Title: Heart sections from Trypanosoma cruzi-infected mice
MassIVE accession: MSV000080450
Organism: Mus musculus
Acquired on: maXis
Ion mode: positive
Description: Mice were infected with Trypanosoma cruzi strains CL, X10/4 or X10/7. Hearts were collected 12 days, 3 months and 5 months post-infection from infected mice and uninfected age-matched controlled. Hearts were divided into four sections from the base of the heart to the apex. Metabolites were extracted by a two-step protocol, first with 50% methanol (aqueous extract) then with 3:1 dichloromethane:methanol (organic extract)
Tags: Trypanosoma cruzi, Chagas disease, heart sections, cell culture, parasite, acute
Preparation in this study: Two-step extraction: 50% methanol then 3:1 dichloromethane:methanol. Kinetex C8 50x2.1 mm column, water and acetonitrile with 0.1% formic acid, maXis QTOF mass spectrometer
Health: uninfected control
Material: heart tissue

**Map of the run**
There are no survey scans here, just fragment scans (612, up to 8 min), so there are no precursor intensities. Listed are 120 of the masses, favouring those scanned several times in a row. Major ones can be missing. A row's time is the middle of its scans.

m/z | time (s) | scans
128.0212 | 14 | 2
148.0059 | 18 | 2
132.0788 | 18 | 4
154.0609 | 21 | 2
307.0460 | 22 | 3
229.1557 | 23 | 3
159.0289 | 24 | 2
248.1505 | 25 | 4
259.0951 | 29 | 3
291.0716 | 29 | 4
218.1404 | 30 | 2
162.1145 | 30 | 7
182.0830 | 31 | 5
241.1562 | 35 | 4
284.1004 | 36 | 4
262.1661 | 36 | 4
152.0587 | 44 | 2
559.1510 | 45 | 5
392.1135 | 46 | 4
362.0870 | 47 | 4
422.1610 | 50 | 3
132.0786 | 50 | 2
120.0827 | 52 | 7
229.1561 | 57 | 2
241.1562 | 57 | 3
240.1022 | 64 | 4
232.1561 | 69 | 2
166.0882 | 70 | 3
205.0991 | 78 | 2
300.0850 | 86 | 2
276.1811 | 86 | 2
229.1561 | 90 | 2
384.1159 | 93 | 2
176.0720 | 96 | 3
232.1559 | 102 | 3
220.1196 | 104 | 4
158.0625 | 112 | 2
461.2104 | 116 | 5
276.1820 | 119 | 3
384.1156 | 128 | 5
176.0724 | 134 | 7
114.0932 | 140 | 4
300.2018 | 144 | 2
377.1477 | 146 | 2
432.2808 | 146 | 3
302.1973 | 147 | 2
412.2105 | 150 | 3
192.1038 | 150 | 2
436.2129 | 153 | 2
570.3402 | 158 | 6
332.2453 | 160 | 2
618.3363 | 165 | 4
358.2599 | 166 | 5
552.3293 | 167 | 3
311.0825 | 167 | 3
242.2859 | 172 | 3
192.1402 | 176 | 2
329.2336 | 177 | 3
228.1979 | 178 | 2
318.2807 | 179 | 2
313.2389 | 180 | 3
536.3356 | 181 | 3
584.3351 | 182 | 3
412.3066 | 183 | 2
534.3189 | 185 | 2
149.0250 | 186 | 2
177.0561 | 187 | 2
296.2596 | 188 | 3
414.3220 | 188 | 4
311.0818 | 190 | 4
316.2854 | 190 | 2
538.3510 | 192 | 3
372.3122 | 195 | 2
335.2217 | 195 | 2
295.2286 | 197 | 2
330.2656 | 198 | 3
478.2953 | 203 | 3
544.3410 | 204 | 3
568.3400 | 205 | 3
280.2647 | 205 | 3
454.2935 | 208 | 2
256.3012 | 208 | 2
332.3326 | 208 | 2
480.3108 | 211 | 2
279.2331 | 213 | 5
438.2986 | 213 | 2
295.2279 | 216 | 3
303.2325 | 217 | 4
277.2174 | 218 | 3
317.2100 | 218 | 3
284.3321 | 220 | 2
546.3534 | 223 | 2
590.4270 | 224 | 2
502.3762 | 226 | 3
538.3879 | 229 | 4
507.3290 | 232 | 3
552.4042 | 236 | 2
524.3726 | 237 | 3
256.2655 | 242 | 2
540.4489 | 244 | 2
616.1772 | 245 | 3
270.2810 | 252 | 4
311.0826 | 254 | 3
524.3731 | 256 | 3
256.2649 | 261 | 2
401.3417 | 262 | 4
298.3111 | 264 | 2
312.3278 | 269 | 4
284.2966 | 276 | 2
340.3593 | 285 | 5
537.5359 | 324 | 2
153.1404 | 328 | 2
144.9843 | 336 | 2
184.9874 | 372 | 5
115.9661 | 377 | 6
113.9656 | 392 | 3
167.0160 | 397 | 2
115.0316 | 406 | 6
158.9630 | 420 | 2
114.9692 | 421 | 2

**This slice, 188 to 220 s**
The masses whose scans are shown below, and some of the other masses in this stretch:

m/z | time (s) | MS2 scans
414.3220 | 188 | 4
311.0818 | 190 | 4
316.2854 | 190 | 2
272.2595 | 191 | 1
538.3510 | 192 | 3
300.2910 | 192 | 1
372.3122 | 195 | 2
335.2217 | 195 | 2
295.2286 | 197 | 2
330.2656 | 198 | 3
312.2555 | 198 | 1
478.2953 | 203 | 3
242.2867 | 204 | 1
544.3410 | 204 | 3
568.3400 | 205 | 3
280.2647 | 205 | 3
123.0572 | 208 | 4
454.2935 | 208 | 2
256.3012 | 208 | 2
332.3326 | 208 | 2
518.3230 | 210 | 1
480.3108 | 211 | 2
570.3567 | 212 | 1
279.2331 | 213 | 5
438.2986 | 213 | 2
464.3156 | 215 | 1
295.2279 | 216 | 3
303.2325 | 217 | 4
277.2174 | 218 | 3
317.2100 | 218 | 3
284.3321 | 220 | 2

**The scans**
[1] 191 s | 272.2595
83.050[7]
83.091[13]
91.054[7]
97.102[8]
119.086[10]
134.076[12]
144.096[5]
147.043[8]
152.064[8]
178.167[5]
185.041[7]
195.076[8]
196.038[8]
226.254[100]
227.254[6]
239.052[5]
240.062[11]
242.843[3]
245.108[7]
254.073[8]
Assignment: Best ion formula, uncertain: C16H34NO2+. (p = 0.75).
Possible structures for C16H33NO2 [M+H]+ (probability):
  2-(hexylamino)decanoic acid, CCCCCCCCC(NCCCCCC)C(=O)O (10%)
  none of these (90%)
Peaks:
  m/z 83.050 C5H7O+
  m/z 91.054 C7H7+
  m/z 97.102 C7H13+
  m/z 119.086 C9H11+
  m/z 226.254 C15H32N+

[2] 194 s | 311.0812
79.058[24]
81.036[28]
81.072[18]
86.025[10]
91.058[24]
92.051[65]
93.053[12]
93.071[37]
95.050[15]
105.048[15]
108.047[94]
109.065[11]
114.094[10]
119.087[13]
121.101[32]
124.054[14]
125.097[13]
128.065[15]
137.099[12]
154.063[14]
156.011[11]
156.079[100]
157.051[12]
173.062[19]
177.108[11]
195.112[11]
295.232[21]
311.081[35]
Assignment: [M+H]+ of C12H14N4O4S, probably Sulfadimethoxine, COc1cc(NS(=O)(=O)c2ccc(N)cc2)nc(OC)n1. (p = 0.78).
Possible structures for C12H14N4O4S [M+H]+ (probability):
  Sulfadimethoxine, COc1cc(NS(=O)(=O)c2ccc(N)cc2)nc(OC)n1 (78%)
  sulphamoprine, COc1cc(OC)nc(NS(=O)(=O)c2ccc(N)cc2)n1 (13%)
  Sulfadoxine, COc1ncnc(NS(=O)(=O)c2ccc(N)cc2)c1OC (4%)
  none of these (5%)
Peaks:
  m/z 81.036 C5H5O+
  m/z 81.072 C6H9+
  m/z 86.025 C3H4NO2+
  m/z 91.058 C4H11S+
  m/z 92.051 C6H6N+ (piece *c1ccc(N)cc1)
  m/z 93.071 C7H9+
  m/z 95.050 C6H7O+
  m/z 105.048 C3H9N2S+
  m/z 108.047 C6H6NO+
  m/z 109.065 C7H9O+
  m/z 114.094 C6H12NO+
  m/z 119.087 C9H11+
  m/z 121.101 C9H13+
  m/z 125.097 C8H13O+
  m/z 137.099 C9H13O+
  m/z 154.063 C6H8N3O2+ (piece *Nc1cc(OC)nc(OC)n1)
  m/z 156.079 C6H10N3O2+ (piece *Nc1cc(OC)nc(OC)n1)
  m/z 311.081 precursor

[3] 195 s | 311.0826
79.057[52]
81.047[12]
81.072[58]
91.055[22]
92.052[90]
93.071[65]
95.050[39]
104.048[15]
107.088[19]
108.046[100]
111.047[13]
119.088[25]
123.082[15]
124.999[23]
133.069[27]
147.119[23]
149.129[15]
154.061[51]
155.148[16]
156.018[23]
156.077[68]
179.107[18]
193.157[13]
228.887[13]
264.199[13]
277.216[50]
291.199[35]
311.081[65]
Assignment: [M+H]+ of C12H14N4O4S; best candidate, uncertain: Sulfadoxine, COc1ncnc(NS(=O)(=O)c2ccc(N)cc2)c1OC. (p = 0.56).
Possible structures for C12H14N4O4S [M+H]+ (probability):
  Sulfadoxine, COc1ncnc(NS(=O)(=O)c2ccc(N)cc2)c1OC (56%)
  Sulfadimethoxine, COc1cc(NS(=O)(=O)c2ccc(N)cc2)nc(OC)n1 (23%)
  none of these (21%)
Peaks:
  m/z 81.047 C4H5N2+
  m/z 81.072 C6H9+
  m/z 91.055 C7H7+
  m/z 92.052 C3H10NS+
  m/z 93.071 C7H9+
  m/z 95.050 C6H7O+
  m/z 107.088 C8H11+
  m/z 108.046 C6H6NO+
  m/z 111.047 C6H7O2+
  m/z 119.088 C9H11+
  m/z 123.082 C8H11O+
  m/z 124.999 C4HN2O3+
  m/z 154.061 C6H8N3O2+
  m/z 156.077 C6H10N3O2+
  m/z 311.081 precursor

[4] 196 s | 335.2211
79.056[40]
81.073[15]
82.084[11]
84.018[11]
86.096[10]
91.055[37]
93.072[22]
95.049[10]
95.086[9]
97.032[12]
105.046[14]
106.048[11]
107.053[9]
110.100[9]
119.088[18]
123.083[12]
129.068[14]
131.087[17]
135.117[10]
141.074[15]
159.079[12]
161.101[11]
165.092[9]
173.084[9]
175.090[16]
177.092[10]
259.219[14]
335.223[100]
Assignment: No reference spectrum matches. Candidate ion formulas, none certain: C15H31N2O6+, score 0.10. Fragments with one fitting formula: 93.072 C7H9+, 86.096 C5H12N+, 79.056 C6H7+.

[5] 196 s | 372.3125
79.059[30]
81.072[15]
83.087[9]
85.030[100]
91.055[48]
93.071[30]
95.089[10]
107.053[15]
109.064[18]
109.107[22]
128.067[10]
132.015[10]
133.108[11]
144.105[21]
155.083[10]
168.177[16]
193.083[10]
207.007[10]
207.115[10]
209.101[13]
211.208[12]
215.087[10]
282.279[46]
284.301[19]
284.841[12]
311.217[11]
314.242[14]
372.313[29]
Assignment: Best ion formula, uncertain: C21H42NO4+. (p = 0.55). Likely class: Fatty Acyls.
Peaks:
  m/z 81.072 C6H9+
  m/z 83.087 C6H11+
  m/z 85.030 C4H5O2+
  m/z 91.055 C7H7+
  m/z 93.071 C7H9+
  m/z 109.064 C7H9O+
  m/z 144.105 C7H14NO2+
  m/z 168.177 C11H22N+
  m/z 211.208 C14H27O+
  m/z 282.279 C18H36NO+
  m/z 284.301 C18H38NO+
  m/z 372.313 precursor

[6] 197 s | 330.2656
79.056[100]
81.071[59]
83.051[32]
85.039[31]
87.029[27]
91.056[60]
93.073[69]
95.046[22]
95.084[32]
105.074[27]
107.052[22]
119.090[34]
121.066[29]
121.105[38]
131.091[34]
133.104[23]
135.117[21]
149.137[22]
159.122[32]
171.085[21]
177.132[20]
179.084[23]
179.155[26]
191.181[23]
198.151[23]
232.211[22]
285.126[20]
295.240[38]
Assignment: Best ion formula, uncertain: C18H36NO4+. Much of the strong signal is not assigned to this ion.

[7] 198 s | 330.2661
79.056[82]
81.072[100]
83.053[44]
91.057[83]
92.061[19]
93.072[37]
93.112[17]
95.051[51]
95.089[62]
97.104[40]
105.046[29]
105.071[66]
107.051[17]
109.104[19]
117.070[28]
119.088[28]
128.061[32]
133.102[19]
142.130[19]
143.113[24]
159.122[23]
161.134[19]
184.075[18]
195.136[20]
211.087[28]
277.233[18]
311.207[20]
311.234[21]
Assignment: Best ion formula, uncertain: C18H36NO4+.

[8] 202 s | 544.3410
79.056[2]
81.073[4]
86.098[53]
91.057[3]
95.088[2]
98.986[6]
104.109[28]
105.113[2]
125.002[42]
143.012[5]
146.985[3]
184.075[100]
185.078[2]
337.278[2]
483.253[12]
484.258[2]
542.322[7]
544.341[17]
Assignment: A weak lead: LPC 20:4, C28H50NO7P, [M+H]+. (p = 0.60).
Peaks:
  m/z 86.098 C5H12N+
  m/z 98.986 H4O4P+
  m/z 104.109 C5H14NO+
  m/z 125.002 C2H6O4P+
  m/z 143.012 C2H8O5P+
  m/z 544.341 precursor

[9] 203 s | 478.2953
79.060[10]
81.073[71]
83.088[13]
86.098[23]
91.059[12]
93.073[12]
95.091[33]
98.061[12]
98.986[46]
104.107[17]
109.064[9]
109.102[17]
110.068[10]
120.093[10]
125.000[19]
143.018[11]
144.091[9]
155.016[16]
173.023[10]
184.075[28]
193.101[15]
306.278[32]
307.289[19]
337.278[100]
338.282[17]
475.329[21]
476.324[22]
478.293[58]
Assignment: Best ion formula, uncertain: C23H45NO7P+. (p = 0.84). Likely class: Glycerophospholipids.
Peaks:
  m/z 83.088 C6H11+
  m/z 86.098 C5H12N+
  m/z 93.073 C7H9+
  m/z 98.061 C5H8NO+
  m/z 98.986 H4O4P+
  m/z 104.107 C5H14NO+
  m/z 109.102 C8H13+
  m/z 125.000 C2H6O4P+
  m/z 173.023 C3H10O6P+
  m/z 184.075 C5H15NO4P+
  m/z 337.278 C21H37O3+
  m/z 478.293 precursor

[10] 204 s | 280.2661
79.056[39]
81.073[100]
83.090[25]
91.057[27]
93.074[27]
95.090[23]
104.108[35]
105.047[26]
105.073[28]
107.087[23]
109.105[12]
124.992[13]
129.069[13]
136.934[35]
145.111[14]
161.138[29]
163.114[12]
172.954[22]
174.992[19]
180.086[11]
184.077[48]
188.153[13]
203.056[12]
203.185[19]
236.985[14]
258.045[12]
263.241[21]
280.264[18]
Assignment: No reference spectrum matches. No formula scored well. Losses from the precursor: NH3 to 263.241. Fragments with one fitting formula: 104.108 C5H14NO+, 79.056 C6H7+.

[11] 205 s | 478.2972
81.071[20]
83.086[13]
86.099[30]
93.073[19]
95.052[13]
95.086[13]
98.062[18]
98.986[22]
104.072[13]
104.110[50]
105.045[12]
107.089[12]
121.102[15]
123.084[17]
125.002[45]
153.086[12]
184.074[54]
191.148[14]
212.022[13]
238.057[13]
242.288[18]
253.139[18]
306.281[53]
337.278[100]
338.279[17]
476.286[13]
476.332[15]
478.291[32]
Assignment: Best ion formula, uncertain: C23H45NO7P+. (p = 0.80).
Peaks:
  m/z 81.071 C6H9+
  m/z 83.086 C6H11+
  m/z 86.099 C5H12N+
  m/z 95.052 C6H7O+
  m/z 95.086 C7H11+
  m/z 98.062 C5H8NO+
  m/z 98.986 H4O4P+
  m/z 104.072 C4H10NO2+
  m/z 104.110 C5H14NO+
  m/z 121.102 C9H13+
  m/z 123.084 C8H11O+
  m/z 125.002 C2H6O4P+
  m/z 184.074 C5H15NO4P+
  m/z 242.288 C16H36N+
  m/z 306.281 C20H36NO+
  m/z 337.278 C21H37O3+

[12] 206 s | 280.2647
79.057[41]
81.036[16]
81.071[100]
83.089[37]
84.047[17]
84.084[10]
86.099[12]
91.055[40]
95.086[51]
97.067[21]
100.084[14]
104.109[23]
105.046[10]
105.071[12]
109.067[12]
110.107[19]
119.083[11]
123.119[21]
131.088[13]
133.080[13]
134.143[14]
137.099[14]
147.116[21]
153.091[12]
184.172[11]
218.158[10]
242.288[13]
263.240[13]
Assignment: A weak lead: FA 18:2 amide, C18H33NO, [M+H]+. (p = 0.56).
Peaks:
  m/z 81.036 C5H5O+
  m/z 81.071 C6H9+
  m/z 84.047 C4H6NO+
  m/z 86.099 C5H12N+
  m/z 91.055 C7H7+
  m/z 95.086 C7H11+
  m/z 97.067 C6H9O+
  m/z 104.109 C5H14NO+
  m/z 105.071 C8H9+
  m/z 109.067 C7H9O+
  m/z 123.119 C9H15+
  m/z 131.088 C10H11+
  m/z 137.099 C9H13O+
  m/z 184.172 C11H22NO+
  m/z 263.240 C18H31O+

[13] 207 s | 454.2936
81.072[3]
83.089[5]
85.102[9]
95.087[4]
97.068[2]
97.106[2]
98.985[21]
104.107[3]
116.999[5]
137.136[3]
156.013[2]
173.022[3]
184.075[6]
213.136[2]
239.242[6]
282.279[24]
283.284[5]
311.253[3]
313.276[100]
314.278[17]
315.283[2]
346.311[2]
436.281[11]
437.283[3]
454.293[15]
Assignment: Ion formula C21H45NO7P+; adduct and structure open. A better scan would help confirm this. (p = 0.97).
Peaks:
  m/z 85.102 C6H13+
  m/z 98.985 H4O4P+
  m/z 184.075 C5H15NO4P+
  m/z 282.279 C18H36NO+
  m/z 313.276 C19H37O3+
  m/z 454.293 precursor

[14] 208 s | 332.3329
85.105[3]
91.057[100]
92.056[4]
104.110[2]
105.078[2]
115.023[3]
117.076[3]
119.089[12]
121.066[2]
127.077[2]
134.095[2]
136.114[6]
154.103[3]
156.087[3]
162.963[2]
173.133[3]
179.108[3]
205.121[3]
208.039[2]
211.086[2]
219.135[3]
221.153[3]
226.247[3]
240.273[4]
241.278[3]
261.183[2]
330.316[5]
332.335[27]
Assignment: Best ion formula, uncertain: C23H42N+. (p = 0.84).
Peaks:
  m/z 91.057 C7H7+
  m/z 119.089 C9H11+
  m/z 136.114 C9H14N+
  m/z 332.335 precursor

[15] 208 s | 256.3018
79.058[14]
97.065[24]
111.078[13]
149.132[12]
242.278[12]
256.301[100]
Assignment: Best ion formula, uncertain: C17H38N+.

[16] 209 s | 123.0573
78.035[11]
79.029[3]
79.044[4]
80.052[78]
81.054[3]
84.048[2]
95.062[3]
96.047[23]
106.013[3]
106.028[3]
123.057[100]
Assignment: [M+H]+ of C6H6N2O, probably Nicotinamide, NC(=O)c1cccnc1. (p = 0.90).
Possible structures for C6H6N2O [M+H]+ (probability):
  Nicotinamide, NC(=O)c1cccnc1 (90%)
  none of these (10%)
Peaks:
  m/z 78.035 C5H4N+
  m/z 80.052 C5H6N+
  m/z 96.047 C5H6NO+
  m/z 123.057 precursor

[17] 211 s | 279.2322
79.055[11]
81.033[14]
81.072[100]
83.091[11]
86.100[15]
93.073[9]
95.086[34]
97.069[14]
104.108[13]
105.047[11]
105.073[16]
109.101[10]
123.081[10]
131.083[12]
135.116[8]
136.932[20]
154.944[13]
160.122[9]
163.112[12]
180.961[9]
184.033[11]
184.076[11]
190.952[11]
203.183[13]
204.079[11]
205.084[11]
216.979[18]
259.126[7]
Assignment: A weak lead: FA 18:3, C18H30O2, [M+H]+. (p = 0.58).
Peaks:
  m/z 79.055 C6H7+
  m/z 81.033 C5H5O+
  m/z 81.072 C6H9+
  m/z 95.086 C7H11+
  m/z 105.073 C8H9+
  m/z 109.101 C8H13+
  m/z 123.081 C8H11O+
  m/z 135.116 C10H15+
  m/z 163.112 C11H15O+
  m/z 203.183 C15H23+

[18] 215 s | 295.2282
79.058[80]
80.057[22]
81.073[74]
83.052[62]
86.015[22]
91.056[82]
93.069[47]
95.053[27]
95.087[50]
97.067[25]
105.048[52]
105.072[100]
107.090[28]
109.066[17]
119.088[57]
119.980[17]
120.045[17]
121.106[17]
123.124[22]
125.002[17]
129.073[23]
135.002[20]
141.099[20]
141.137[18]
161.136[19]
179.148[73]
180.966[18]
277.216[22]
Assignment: Ion formula C18H31O3+; adduct and structure open. Much of the strong signal is not assigned to this ion.

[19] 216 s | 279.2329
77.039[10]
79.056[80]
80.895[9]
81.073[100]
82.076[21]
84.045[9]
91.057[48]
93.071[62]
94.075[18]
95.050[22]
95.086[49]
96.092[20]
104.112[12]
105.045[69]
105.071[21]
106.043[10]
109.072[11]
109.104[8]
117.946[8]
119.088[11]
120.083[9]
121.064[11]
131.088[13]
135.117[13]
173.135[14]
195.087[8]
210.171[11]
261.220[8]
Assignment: Ion formula C18H31O2+; adduct and structure open. (p = 1.00).
Peaks:
  m/z 77.039 C6H5+
  m/z 79.056 C6H7+
  m/z 91.057 C7H7+
  m/z 93.071 C7H9+
  m/z 95.050 C6H7O+
  m/z 95.086 C7H11+
  m/z 105.071 C8H9+
  m/z 109.104 C8H13+
  m/z 119.088 C9H11+
  m/z 121.064 C8H9O+
  m/z 131.088 C10H11+
  m/z 135.117 C10H15+

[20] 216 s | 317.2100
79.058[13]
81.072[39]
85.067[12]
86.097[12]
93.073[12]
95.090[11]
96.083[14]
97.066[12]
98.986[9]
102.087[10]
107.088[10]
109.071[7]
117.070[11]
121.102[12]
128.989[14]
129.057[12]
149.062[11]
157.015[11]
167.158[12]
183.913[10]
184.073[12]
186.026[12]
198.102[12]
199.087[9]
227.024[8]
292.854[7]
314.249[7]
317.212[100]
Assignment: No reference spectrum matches. No formula scored well. Fragments with one fitting formula: 107.088 C8H11+, 96.083 C6H10N+, 86.097 C5H12N+, 81.072 C6H9+.

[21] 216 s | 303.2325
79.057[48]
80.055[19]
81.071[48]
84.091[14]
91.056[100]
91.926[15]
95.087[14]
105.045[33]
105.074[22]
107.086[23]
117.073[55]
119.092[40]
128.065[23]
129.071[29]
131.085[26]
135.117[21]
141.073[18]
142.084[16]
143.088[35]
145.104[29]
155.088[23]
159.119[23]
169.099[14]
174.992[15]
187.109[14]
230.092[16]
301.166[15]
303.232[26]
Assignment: Ion formula C20H31O2+; adduct and structure open. A better scan would help confirm this. (p = 0.97).
Peaks:
  m/z 81.071 C6H9+
  m/z 91.056 C7H7+
  m/z 95.087 C7H11+
  m/z 107.086 C8H11+
  m/z 117.073 C9H9+
  m/z 129.071 C10H9+
  m/z 135.117 C10H15+
  m/z 141.073 C11H9+
  m/z 143.088 C11H11+
  m/z 145.104 C11H13+
  m/z 155.088 C12H11+
  m/z 159.119 C12H15+
  m/z 303.232 precursor

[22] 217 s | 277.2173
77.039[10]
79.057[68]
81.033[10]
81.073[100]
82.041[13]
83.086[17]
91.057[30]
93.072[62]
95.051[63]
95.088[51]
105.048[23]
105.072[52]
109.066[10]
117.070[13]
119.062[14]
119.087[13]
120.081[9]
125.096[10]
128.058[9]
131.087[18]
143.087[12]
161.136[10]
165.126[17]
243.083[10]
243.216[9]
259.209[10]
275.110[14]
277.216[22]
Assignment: Ion formula C18H29O2+; adduct and structure open. (p = 1.00).
Peaks:
  m/z 77.039 C6H5+
  m/z 79.057 C6H7+
  m/z 81.033 C5H5O+
  m/z 83.086 C6H11+
  m/z 91.057 C7H7+
  m/z 93.072 C7H9+
  m/z 95.051 C6H7O+
  m/z 95.088 C7H11+
  m/z 105.072 C8H9+
  m/z 109.066 C7H9O+
  m/z 117.070 C9H9+
  m/z 119.087 C9H11+
  m/z 125.096 C8H13O+
  m/z 131.087 C10H11+
  m/z 143.087 C11H11+
  m/z 259.209 C18H27O+
  m/z 277.216 precursor

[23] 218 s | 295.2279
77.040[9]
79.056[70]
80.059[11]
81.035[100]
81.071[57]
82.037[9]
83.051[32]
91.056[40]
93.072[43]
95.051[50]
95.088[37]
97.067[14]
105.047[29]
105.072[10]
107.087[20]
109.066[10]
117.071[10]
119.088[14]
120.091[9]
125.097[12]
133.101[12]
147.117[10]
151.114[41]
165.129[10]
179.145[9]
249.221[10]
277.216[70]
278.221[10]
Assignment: A weak lead: FA 18:3;O, C18H30O3, [M+H]+. A better scan would help confirm this. (p = 0.52).
Peaks:
  m/z 77.040 C6H5+
  m/z 79.056 C6H7+
  m/z 81.035 C5H5O+
  m/z 81.071 C6H9+
  m/z 83.051 C5H7O+
  m/z 91.056 C7H7+
  m/z 93.072 C7H9+
  m/z 95.051 C6H7O+
  m/z 95.088 C7H11+
  m/z 97.067 C6H9O+
  m/z 105.072 C8H9+
  m/z 107.087 C8H11+
  m/z 109.066 C7H9O+
  m/z 117.071 C9H9+
  m/z 119.088 C9H11+
  m/z 125.097 C8H13O+
  m/z 133.101 C10H13+
  m/z 147.117 C11H15+
  m/z 151.114 C10H15O+
  m/z 165.129 C11H17O+
  m/z 179.145 C12H19O+
  m/z 249.221 C17H29O+
  m/z 277.216 C18H29O2+

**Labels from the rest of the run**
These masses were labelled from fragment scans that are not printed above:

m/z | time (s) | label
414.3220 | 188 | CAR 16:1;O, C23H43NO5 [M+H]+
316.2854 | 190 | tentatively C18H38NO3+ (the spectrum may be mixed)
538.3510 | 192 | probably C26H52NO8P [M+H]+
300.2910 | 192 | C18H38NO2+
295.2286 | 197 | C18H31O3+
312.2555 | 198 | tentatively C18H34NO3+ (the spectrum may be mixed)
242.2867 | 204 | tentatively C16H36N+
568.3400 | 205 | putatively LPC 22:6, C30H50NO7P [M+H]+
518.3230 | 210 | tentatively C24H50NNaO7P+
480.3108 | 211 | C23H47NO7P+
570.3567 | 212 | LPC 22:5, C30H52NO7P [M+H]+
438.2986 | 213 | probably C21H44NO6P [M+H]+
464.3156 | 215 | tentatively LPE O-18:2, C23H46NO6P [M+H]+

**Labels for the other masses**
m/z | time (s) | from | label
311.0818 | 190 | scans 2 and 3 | likely Sulfadimethoxine, C12H14N4O4S [M+H]+, often an added standard
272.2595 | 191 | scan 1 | tentatively C16H34NO2+
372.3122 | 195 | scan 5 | tentatively C21H42NO4+
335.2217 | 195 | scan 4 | unknown
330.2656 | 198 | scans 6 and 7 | tentatively C18H36NO4+ (the spectrum may be mixed)
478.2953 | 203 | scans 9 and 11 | tentatively C23H45NO7P+
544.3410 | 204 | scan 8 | tentatively LPC 20:4, C28H50NO7P [M+H]+
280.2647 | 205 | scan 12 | tentatively FA 18:2 amide, C18H33NO [M+H]+
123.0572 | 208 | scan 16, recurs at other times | likely Nicotinamide, C6H6N2O [M+H]+ (perhaps background, or a peak's tail)
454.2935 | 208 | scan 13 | probably C21H45NO7P+
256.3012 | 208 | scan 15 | tentatively C17H38N+
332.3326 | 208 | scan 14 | tentatively C23H42N+
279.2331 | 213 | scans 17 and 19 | tentatively FA 18:3, C18H30O2 [M+H]+
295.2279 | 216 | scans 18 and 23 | tentatively FA 18:3;O, C18H30O3 [M+H]+
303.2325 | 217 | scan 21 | probably C20H31O2+
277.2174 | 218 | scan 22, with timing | probably [M+H-H2O]+ of the molecule that gives 295.2279 (tentatively FA 18:3;O)
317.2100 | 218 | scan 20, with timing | probably [M+Na]+ of the molecule that gives 295.2279 (tentatively FA 18:3;O)
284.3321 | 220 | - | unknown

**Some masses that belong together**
- At 216 s, 3 masses probably come from one molecule, tentatively FA 18:3;O (C18H30O3): 295.2279 [M+H]+, 317.2100 [M+Na]+ and 277.2174 [M+H-H2O]+.